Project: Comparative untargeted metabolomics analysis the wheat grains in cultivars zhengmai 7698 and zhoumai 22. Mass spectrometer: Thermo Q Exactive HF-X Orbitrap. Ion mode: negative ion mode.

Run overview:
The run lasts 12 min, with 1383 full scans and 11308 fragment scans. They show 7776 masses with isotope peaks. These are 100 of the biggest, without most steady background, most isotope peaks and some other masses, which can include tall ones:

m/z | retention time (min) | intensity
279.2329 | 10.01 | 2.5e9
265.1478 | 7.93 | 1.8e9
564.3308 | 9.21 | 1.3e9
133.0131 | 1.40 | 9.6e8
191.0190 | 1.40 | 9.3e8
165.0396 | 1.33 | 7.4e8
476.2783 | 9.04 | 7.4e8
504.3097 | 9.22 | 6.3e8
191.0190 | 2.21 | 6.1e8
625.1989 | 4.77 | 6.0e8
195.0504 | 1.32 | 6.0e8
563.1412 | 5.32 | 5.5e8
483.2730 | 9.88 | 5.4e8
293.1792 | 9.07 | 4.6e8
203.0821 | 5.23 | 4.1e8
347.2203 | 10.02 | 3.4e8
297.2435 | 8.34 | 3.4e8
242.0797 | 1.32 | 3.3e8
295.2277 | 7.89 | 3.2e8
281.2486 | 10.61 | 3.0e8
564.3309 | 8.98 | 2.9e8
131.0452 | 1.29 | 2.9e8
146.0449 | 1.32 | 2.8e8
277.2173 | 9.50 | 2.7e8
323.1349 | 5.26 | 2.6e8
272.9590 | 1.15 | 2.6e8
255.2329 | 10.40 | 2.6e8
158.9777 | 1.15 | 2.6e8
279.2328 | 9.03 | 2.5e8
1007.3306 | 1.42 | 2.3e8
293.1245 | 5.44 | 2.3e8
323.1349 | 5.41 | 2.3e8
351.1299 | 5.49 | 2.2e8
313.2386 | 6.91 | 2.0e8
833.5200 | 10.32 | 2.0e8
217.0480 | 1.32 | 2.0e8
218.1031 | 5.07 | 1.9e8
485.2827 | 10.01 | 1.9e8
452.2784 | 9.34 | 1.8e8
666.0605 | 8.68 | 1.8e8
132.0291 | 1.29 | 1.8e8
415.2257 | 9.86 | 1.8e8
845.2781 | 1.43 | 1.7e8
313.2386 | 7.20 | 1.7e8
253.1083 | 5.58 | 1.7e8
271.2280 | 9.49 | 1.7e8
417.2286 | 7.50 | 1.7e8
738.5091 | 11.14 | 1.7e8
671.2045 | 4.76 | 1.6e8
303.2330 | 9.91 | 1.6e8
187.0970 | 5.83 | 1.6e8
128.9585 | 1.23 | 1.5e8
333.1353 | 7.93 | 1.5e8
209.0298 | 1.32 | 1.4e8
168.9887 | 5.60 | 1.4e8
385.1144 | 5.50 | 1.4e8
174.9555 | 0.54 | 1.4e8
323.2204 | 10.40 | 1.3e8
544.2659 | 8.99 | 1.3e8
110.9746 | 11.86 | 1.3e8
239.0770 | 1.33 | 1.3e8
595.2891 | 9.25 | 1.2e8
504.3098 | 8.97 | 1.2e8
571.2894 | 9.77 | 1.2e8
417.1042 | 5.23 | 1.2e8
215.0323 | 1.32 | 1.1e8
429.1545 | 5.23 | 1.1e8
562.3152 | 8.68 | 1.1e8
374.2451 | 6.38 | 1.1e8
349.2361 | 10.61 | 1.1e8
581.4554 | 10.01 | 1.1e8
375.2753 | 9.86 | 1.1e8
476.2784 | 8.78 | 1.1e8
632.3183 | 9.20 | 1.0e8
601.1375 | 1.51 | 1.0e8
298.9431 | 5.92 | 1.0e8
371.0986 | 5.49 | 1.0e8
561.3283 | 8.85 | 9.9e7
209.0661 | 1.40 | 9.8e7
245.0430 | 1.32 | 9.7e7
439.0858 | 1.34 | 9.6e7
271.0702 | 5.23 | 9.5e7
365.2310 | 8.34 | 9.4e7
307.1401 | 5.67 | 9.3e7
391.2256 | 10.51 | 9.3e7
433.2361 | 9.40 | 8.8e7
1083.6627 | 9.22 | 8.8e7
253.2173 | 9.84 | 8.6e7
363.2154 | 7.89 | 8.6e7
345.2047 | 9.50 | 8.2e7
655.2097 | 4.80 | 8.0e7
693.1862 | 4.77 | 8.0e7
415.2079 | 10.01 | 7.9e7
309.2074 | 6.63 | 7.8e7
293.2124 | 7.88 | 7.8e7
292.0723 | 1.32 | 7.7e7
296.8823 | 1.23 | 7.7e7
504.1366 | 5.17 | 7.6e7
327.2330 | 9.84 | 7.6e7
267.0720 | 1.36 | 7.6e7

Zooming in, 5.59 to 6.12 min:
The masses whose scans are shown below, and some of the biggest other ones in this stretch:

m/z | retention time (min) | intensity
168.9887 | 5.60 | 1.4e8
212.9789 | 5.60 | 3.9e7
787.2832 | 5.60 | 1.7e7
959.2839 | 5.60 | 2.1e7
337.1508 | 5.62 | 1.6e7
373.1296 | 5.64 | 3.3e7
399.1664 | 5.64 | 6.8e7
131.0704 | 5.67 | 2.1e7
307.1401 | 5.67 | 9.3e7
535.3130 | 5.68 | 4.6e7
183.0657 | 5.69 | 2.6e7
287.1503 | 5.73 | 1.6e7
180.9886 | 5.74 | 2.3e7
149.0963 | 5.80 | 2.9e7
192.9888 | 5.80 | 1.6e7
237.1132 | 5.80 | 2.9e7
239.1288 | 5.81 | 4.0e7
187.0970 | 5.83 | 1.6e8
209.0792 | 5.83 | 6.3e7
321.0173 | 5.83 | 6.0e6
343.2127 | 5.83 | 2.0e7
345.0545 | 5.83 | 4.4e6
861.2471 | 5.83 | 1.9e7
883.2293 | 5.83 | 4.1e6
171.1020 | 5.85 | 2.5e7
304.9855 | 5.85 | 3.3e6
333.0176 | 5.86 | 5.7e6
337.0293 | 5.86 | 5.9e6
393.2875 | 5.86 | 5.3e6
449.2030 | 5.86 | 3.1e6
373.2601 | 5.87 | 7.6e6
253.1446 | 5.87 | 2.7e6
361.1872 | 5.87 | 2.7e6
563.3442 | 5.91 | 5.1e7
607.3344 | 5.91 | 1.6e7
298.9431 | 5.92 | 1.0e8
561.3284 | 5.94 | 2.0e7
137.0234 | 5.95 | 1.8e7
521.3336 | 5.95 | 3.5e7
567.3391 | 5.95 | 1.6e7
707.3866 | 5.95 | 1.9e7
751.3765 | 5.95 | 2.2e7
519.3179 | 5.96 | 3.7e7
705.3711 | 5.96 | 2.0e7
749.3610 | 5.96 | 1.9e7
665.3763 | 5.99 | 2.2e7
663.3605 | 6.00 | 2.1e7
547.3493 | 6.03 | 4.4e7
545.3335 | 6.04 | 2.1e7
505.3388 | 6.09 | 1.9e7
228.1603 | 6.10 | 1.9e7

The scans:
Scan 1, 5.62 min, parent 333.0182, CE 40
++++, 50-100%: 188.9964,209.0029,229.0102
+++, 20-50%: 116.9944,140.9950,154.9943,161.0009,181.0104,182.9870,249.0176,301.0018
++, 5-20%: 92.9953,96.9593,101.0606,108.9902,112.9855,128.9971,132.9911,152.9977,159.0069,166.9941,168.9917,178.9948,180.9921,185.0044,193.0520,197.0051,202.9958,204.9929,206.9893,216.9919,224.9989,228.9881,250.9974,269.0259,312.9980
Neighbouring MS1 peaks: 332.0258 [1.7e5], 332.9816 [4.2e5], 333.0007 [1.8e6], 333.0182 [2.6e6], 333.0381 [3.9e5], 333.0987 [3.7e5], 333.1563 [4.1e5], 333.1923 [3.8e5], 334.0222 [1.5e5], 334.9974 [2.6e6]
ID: Probably not a sample metabolite as such: cobalt adduct ion, CoC7H18N2O7S-. The spectrum may be mixed.

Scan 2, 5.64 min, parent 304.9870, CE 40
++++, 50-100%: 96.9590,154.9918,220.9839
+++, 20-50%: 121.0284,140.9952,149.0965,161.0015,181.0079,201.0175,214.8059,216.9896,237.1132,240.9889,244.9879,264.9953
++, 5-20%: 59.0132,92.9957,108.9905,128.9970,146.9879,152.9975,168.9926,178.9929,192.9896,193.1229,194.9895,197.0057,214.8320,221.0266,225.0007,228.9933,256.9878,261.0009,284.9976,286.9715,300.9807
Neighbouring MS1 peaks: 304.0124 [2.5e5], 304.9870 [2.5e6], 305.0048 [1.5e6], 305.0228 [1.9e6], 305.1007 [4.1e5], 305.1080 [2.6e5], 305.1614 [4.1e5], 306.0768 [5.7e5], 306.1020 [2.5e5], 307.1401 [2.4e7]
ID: Tentative composition C7H4F6NaO5-. This ion alone may not settle the call. The spectrum may be mixed.
Annotated peaks:
256.9878 C5H3F6O5- (loss of C2HNa)
244.9879 C4H3F6O5- (loss of C3HNa)
240.9889 C6H3F5NaO3- (loss of CHFO2)
228.9933 C4H3F6O4- (loss of C3HNaO)
216.9896 C4H3F5NaO3- (loss of C3HFO2)
197.0057 C6H4F3O4-
194.9895 C6H2F3O4-
181.0079 C4H3F6O-
168.9926 C2H2F5O3-
154.9918 C5H2F2NaO2-
128.9970 C3H3FNaO3-
59.0132 C2H3O2-

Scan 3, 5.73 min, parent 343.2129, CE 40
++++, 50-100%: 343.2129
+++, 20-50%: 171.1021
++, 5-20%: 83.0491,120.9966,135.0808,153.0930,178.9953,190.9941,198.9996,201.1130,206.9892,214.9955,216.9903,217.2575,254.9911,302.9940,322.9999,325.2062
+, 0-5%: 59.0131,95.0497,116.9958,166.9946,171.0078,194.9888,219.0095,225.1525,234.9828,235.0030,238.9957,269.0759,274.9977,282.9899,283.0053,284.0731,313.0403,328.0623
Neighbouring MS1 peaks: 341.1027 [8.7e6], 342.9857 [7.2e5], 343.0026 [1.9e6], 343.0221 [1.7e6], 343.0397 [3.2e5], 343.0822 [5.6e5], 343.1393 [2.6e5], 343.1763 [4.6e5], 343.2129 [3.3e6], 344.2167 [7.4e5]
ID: The ion at 171.1021 would be the monomer if this is a proton-bound dimer. Formula: undetermined. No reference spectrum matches. The spectrum may be mixed.

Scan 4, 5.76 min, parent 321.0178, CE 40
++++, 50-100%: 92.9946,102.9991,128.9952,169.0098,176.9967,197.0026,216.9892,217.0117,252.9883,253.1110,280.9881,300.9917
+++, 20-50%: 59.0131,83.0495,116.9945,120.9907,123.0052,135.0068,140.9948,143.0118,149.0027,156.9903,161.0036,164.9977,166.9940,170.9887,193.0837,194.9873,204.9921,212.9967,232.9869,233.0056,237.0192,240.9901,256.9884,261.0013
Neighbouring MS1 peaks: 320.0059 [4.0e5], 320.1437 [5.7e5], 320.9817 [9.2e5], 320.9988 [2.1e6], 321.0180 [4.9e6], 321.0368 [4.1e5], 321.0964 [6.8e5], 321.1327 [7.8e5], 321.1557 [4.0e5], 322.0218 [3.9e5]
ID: Formula: undetermined. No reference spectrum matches. The spectrum may be mixed.

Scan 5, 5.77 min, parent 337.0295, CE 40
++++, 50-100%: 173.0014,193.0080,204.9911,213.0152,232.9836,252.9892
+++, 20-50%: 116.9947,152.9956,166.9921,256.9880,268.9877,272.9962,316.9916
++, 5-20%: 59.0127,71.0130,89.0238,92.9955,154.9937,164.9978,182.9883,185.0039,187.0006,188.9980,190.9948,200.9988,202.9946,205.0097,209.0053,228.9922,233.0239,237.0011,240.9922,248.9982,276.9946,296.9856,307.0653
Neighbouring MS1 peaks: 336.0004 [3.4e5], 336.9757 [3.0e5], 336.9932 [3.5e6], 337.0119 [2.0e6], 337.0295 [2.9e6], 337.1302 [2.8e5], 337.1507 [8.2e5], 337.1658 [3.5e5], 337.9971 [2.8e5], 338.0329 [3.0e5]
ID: Formula: undetermined. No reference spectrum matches. The spectrum may be mixed.

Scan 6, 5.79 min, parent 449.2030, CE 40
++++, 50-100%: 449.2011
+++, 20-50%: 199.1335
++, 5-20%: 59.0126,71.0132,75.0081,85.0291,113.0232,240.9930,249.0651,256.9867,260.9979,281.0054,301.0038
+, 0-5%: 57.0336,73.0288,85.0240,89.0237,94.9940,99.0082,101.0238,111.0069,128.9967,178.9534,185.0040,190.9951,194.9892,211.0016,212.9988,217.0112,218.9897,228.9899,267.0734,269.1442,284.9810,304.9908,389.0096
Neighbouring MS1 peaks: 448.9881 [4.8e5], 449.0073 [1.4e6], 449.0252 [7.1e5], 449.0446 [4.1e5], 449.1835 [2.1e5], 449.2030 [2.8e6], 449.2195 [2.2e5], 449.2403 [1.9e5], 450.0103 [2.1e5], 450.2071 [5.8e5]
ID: The ion is C20H33O11-. The spectrum may be mixed.

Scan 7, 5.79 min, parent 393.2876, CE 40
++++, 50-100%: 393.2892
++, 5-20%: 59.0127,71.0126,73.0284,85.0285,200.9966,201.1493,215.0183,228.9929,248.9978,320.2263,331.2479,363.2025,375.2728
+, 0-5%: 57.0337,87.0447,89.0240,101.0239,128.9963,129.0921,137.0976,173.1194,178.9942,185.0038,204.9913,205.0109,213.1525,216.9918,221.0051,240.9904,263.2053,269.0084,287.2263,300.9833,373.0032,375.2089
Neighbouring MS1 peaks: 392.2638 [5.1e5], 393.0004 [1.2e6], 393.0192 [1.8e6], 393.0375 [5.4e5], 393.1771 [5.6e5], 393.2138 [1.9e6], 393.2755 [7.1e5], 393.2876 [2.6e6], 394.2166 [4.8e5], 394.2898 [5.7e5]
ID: Formula: undetermined. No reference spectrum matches. The spectrum may be mixed.

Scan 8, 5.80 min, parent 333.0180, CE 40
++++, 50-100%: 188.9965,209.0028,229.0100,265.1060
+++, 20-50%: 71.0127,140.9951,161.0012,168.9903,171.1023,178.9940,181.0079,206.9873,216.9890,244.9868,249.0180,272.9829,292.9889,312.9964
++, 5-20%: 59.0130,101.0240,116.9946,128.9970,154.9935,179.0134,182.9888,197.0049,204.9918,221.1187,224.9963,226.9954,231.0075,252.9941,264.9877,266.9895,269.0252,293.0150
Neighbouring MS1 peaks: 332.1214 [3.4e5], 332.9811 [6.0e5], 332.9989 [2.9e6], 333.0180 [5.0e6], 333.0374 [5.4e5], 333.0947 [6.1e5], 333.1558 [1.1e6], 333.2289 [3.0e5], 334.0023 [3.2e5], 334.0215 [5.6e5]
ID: Probably not a sample metabolite as such: cobalt adduct ion, CoC7H18N2O7S-. The spectrum may be mixed.

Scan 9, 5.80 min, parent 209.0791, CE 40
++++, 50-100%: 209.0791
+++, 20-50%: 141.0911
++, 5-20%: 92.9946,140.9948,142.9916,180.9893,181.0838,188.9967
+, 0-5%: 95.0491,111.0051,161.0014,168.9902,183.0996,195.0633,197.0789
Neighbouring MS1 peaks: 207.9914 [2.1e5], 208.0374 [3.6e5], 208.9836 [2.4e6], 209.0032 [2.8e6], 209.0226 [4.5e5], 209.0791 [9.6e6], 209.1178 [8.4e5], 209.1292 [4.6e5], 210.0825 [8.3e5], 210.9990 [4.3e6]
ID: [M+Na-2H]- of C9H16O4, probably Azelaic acid, O=C(O)CCCCCCCC(=O)O. This ion alone may not settle the call.
Annotated peaks:
209.0791 precursor
195.0633 C8H12NaO4- (loss of CH2)
181.0838 C8H14NaO3- (loss of CO)
141.0911 C8H13O2- (*CCCCCCCC(=O)O)
111.0051 C3H4NaO3- (loss of C6H10O)
95.0491 C6H7O-
92.9946 C3H2NaO2-

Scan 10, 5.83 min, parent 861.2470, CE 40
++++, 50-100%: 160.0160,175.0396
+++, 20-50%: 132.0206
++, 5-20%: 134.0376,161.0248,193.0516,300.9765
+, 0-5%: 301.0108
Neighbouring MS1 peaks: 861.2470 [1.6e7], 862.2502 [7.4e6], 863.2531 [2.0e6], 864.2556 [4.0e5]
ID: [M-H]- of C40H46O21; a weak lead is COc1cc(C=CC(=O)OCC2OC(COC(C)=O)(OC3OC(COC(C)=O)C(OC(C)=O)C(OC(C)=O)C3O)C(OC(=O)C=Cc3ccc(O)c(OC)c3)C2O)ccc1O or something close to it.
Annotated peaks:
175.0396 C10H7O3-

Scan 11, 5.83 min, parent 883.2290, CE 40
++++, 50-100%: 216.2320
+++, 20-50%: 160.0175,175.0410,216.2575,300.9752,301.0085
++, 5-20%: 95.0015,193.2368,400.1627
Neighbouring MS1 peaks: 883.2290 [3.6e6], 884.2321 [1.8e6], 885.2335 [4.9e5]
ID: Appears at about the same time as scan 10, and together they fit one molecule, C40H46O21, as [M-H]- there and [M+Na-2H]- here. So this ion is probably C40H44NaO21-.

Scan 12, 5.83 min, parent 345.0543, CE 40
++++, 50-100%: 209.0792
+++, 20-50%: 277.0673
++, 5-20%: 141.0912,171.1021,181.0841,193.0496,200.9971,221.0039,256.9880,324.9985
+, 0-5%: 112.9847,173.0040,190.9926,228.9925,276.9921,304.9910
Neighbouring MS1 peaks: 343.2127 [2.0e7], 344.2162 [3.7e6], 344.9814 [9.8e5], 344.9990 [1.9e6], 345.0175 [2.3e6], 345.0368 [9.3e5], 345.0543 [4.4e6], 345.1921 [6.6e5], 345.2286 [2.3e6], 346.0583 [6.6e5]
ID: Formula: undetermined. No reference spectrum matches. The spectrum may be mixed.

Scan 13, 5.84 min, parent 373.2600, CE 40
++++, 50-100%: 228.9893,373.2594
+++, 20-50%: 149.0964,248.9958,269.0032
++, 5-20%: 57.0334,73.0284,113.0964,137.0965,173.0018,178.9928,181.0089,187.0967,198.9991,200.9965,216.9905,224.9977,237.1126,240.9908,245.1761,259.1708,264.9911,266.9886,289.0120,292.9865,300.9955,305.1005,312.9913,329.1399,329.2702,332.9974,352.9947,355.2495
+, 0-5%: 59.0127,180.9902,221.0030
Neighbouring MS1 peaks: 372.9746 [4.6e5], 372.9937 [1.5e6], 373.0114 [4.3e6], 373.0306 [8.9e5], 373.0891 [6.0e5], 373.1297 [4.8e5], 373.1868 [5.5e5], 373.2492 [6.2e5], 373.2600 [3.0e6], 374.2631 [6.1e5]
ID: Tentative composition C20H37O6-. A better scan would help confirm this. Much of the strong signal is not assigned to this ion. The spectrum may be mixed.

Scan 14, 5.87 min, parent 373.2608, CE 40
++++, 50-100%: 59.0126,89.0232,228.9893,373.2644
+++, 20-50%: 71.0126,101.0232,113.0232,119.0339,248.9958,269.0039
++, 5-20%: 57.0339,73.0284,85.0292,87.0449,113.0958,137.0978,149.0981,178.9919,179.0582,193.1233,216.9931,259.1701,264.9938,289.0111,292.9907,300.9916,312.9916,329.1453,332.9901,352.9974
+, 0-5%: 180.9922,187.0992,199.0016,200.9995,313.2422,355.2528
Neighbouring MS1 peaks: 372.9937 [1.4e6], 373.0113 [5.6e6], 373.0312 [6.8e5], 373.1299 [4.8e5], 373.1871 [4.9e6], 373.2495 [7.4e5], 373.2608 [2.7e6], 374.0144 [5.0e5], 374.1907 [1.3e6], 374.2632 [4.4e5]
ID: Formula: undetermined. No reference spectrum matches. The spectrum may be mixed.

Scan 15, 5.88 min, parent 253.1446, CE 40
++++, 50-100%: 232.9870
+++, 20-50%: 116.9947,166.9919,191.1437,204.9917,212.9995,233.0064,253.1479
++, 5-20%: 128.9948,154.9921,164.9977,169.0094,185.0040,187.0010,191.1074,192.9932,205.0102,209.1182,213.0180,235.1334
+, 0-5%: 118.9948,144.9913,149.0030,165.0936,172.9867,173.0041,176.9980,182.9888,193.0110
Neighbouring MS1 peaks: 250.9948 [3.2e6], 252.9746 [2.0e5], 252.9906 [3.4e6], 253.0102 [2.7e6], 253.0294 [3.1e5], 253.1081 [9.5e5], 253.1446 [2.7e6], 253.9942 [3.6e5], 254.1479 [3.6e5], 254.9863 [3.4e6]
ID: The ion is C14H21O4-. Much of the strong signal is not assigned to this ion. The spectrum may be mixed.

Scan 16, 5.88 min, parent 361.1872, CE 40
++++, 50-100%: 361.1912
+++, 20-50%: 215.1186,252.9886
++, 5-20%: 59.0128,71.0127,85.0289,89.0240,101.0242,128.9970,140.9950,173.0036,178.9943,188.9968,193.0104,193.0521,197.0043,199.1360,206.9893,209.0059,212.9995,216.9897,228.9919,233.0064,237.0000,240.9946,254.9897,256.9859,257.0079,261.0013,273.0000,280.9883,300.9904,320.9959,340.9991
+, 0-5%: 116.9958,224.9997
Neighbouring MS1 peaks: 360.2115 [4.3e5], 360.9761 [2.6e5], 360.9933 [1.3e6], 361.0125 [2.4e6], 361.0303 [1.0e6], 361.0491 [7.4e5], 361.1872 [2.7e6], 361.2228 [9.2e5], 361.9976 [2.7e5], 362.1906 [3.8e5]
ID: Formula: undetermined. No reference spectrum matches. The spectrum may be mixed.

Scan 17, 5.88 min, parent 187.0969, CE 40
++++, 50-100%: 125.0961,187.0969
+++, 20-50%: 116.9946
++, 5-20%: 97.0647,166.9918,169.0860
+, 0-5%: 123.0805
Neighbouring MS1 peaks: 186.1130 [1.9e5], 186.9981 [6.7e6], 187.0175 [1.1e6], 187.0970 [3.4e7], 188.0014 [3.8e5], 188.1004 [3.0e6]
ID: Appears at about the same time as scan 9, and the two masses fit one molecule, C9H16O4, as [M+Na-2H]- there and [M-H]- here. [M-H]- of C9H16O4, probably Azelaic acid, O=C(O)CCCCCCCC(=O)O.
Possible structures for C9H16O4 [M-H]- (probability):
88% Azelaic acid, O=C(O)CCCCCCCC(=O)O
12% something else
Annotated peaks:
187.0969 precursor
169.0860 C9H13O3- (loss of H2O)
125.0961 C8H13O- (loss of CH2O3)
123.0805 C8H11O- (loss of CH2O2 + H2O)
97.0647 C6H9O- (loss of C3H6O3)

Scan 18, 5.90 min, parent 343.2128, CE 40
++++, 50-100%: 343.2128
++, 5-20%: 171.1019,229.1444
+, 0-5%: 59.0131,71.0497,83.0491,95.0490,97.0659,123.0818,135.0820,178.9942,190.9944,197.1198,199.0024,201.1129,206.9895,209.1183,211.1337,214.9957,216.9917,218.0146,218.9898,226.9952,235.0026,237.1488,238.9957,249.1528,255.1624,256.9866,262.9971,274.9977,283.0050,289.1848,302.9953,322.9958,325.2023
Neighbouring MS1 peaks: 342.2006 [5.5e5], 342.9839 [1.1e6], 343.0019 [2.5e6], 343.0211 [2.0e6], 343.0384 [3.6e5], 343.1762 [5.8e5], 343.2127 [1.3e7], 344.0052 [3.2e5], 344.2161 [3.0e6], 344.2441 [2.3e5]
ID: The ion at 171.1019 would be the monomer if this is a proton-bound dimer. Formula: undetermined. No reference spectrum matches.

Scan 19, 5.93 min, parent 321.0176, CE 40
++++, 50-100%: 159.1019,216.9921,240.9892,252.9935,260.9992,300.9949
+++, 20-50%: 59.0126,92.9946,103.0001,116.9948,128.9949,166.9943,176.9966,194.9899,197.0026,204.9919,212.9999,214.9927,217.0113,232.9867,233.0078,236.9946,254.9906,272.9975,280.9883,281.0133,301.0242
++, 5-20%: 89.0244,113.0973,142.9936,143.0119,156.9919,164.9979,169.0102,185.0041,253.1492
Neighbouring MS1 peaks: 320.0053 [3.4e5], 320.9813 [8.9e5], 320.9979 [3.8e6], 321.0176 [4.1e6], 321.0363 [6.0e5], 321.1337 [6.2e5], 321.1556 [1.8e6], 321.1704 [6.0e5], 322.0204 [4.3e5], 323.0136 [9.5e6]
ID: Formula: undetermined. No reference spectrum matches. The spectrum may be mixed.

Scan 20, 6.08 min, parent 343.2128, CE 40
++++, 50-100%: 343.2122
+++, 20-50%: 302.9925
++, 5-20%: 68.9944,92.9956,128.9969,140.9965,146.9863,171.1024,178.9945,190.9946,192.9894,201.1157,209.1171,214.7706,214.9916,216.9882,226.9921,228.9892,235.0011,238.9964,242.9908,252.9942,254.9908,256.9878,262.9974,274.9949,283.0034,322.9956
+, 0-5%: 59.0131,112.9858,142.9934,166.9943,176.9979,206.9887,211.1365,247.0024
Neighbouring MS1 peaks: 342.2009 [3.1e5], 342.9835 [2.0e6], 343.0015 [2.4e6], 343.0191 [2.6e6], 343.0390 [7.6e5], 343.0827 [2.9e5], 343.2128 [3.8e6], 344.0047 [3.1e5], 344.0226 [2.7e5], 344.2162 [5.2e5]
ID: Tentative composition C18H31O6-. A better scan would help confirm this. The spectrum may be mixed.

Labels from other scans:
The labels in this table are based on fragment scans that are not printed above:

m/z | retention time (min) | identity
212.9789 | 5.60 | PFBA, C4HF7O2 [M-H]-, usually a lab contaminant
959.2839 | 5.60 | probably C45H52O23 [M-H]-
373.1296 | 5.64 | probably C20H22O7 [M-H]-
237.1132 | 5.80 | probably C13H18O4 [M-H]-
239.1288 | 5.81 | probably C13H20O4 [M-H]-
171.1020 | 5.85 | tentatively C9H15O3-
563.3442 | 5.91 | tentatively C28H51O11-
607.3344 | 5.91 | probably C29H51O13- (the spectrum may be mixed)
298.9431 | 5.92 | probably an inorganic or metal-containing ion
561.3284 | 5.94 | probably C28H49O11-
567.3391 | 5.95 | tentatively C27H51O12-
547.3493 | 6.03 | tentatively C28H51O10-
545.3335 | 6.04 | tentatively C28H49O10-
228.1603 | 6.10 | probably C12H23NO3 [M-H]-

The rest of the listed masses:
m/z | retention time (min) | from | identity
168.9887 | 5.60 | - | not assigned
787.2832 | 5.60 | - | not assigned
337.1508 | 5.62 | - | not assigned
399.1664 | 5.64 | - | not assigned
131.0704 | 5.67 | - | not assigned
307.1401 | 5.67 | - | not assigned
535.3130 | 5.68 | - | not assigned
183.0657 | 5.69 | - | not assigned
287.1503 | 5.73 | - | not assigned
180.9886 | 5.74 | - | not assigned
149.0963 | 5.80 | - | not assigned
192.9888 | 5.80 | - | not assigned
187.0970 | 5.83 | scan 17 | likely Azelaic acid, C9H16O4 [M-H]-
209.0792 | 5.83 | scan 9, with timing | probably [M+Na-2H]- of the molecule that gives 187.0970 (likely Azelaic acid)
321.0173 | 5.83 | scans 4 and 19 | not assigned
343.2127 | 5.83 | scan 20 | tentatively C18H31O6- (the spectrum may be mixed)
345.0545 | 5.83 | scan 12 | not assigned
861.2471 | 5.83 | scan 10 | tentatively COc1cc(C=CC(=O)OCC2OC(COC(C)=O)(OC3OC(COC(C)=O)C(OC(C)=O)C(OC(C)=O)C3O)C(OC(=O)C=Cc3ccc(O)c(OC)c3)C2O)ccc1O or an isomer, C40H46O21 [M-H]-
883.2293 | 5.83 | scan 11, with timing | probably [M+Na-2H]- of the molecule that gives 861.2471 (C40H46O21)
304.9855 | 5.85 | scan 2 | tentatively C7H4F6NaO5- (the spectrum may be mixed)
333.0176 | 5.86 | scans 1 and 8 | probably a cobalt adduct ion
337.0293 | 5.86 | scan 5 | not assigned
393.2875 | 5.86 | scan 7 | not assigned
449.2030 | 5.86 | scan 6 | probably C20H33O11- (the spectrum may be mixed)
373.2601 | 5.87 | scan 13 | tentatively C20H37O6- (the spectrum may be mixed)
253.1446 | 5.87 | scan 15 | probably C14H21O4- (the spectrum may be mixed)
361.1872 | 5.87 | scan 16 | not assigned
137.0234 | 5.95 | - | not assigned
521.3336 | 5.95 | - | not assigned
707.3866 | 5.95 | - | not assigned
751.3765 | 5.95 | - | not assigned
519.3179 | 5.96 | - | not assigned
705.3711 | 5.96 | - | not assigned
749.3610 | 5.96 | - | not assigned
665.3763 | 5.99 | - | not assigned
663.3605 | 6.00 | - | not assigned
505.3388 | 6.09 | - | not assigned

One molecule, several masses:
- At 5.83 min, 2 masses probably come from one molecule, likely Azelaic acid (C9H16O4): 187.0970 [M-H]- and 209.0792 [M+Na-2H]-.
- At 5.83 min, 2 masses probably come from one molecule, tentatively COc1cc(C=CC(=O)OCC2OC(COC(C)=O)(OC3OC(COC(C)=O)C(OC(C)=O)C(OC(C)=O)C3O)C(OC(=O)C=Cc3ccc(O)c(OC)c3)C2O)ccc1O or an isomer (C40H46O21): 861.2471 [M-H]- and 883.2293 [M+Na-2H]-.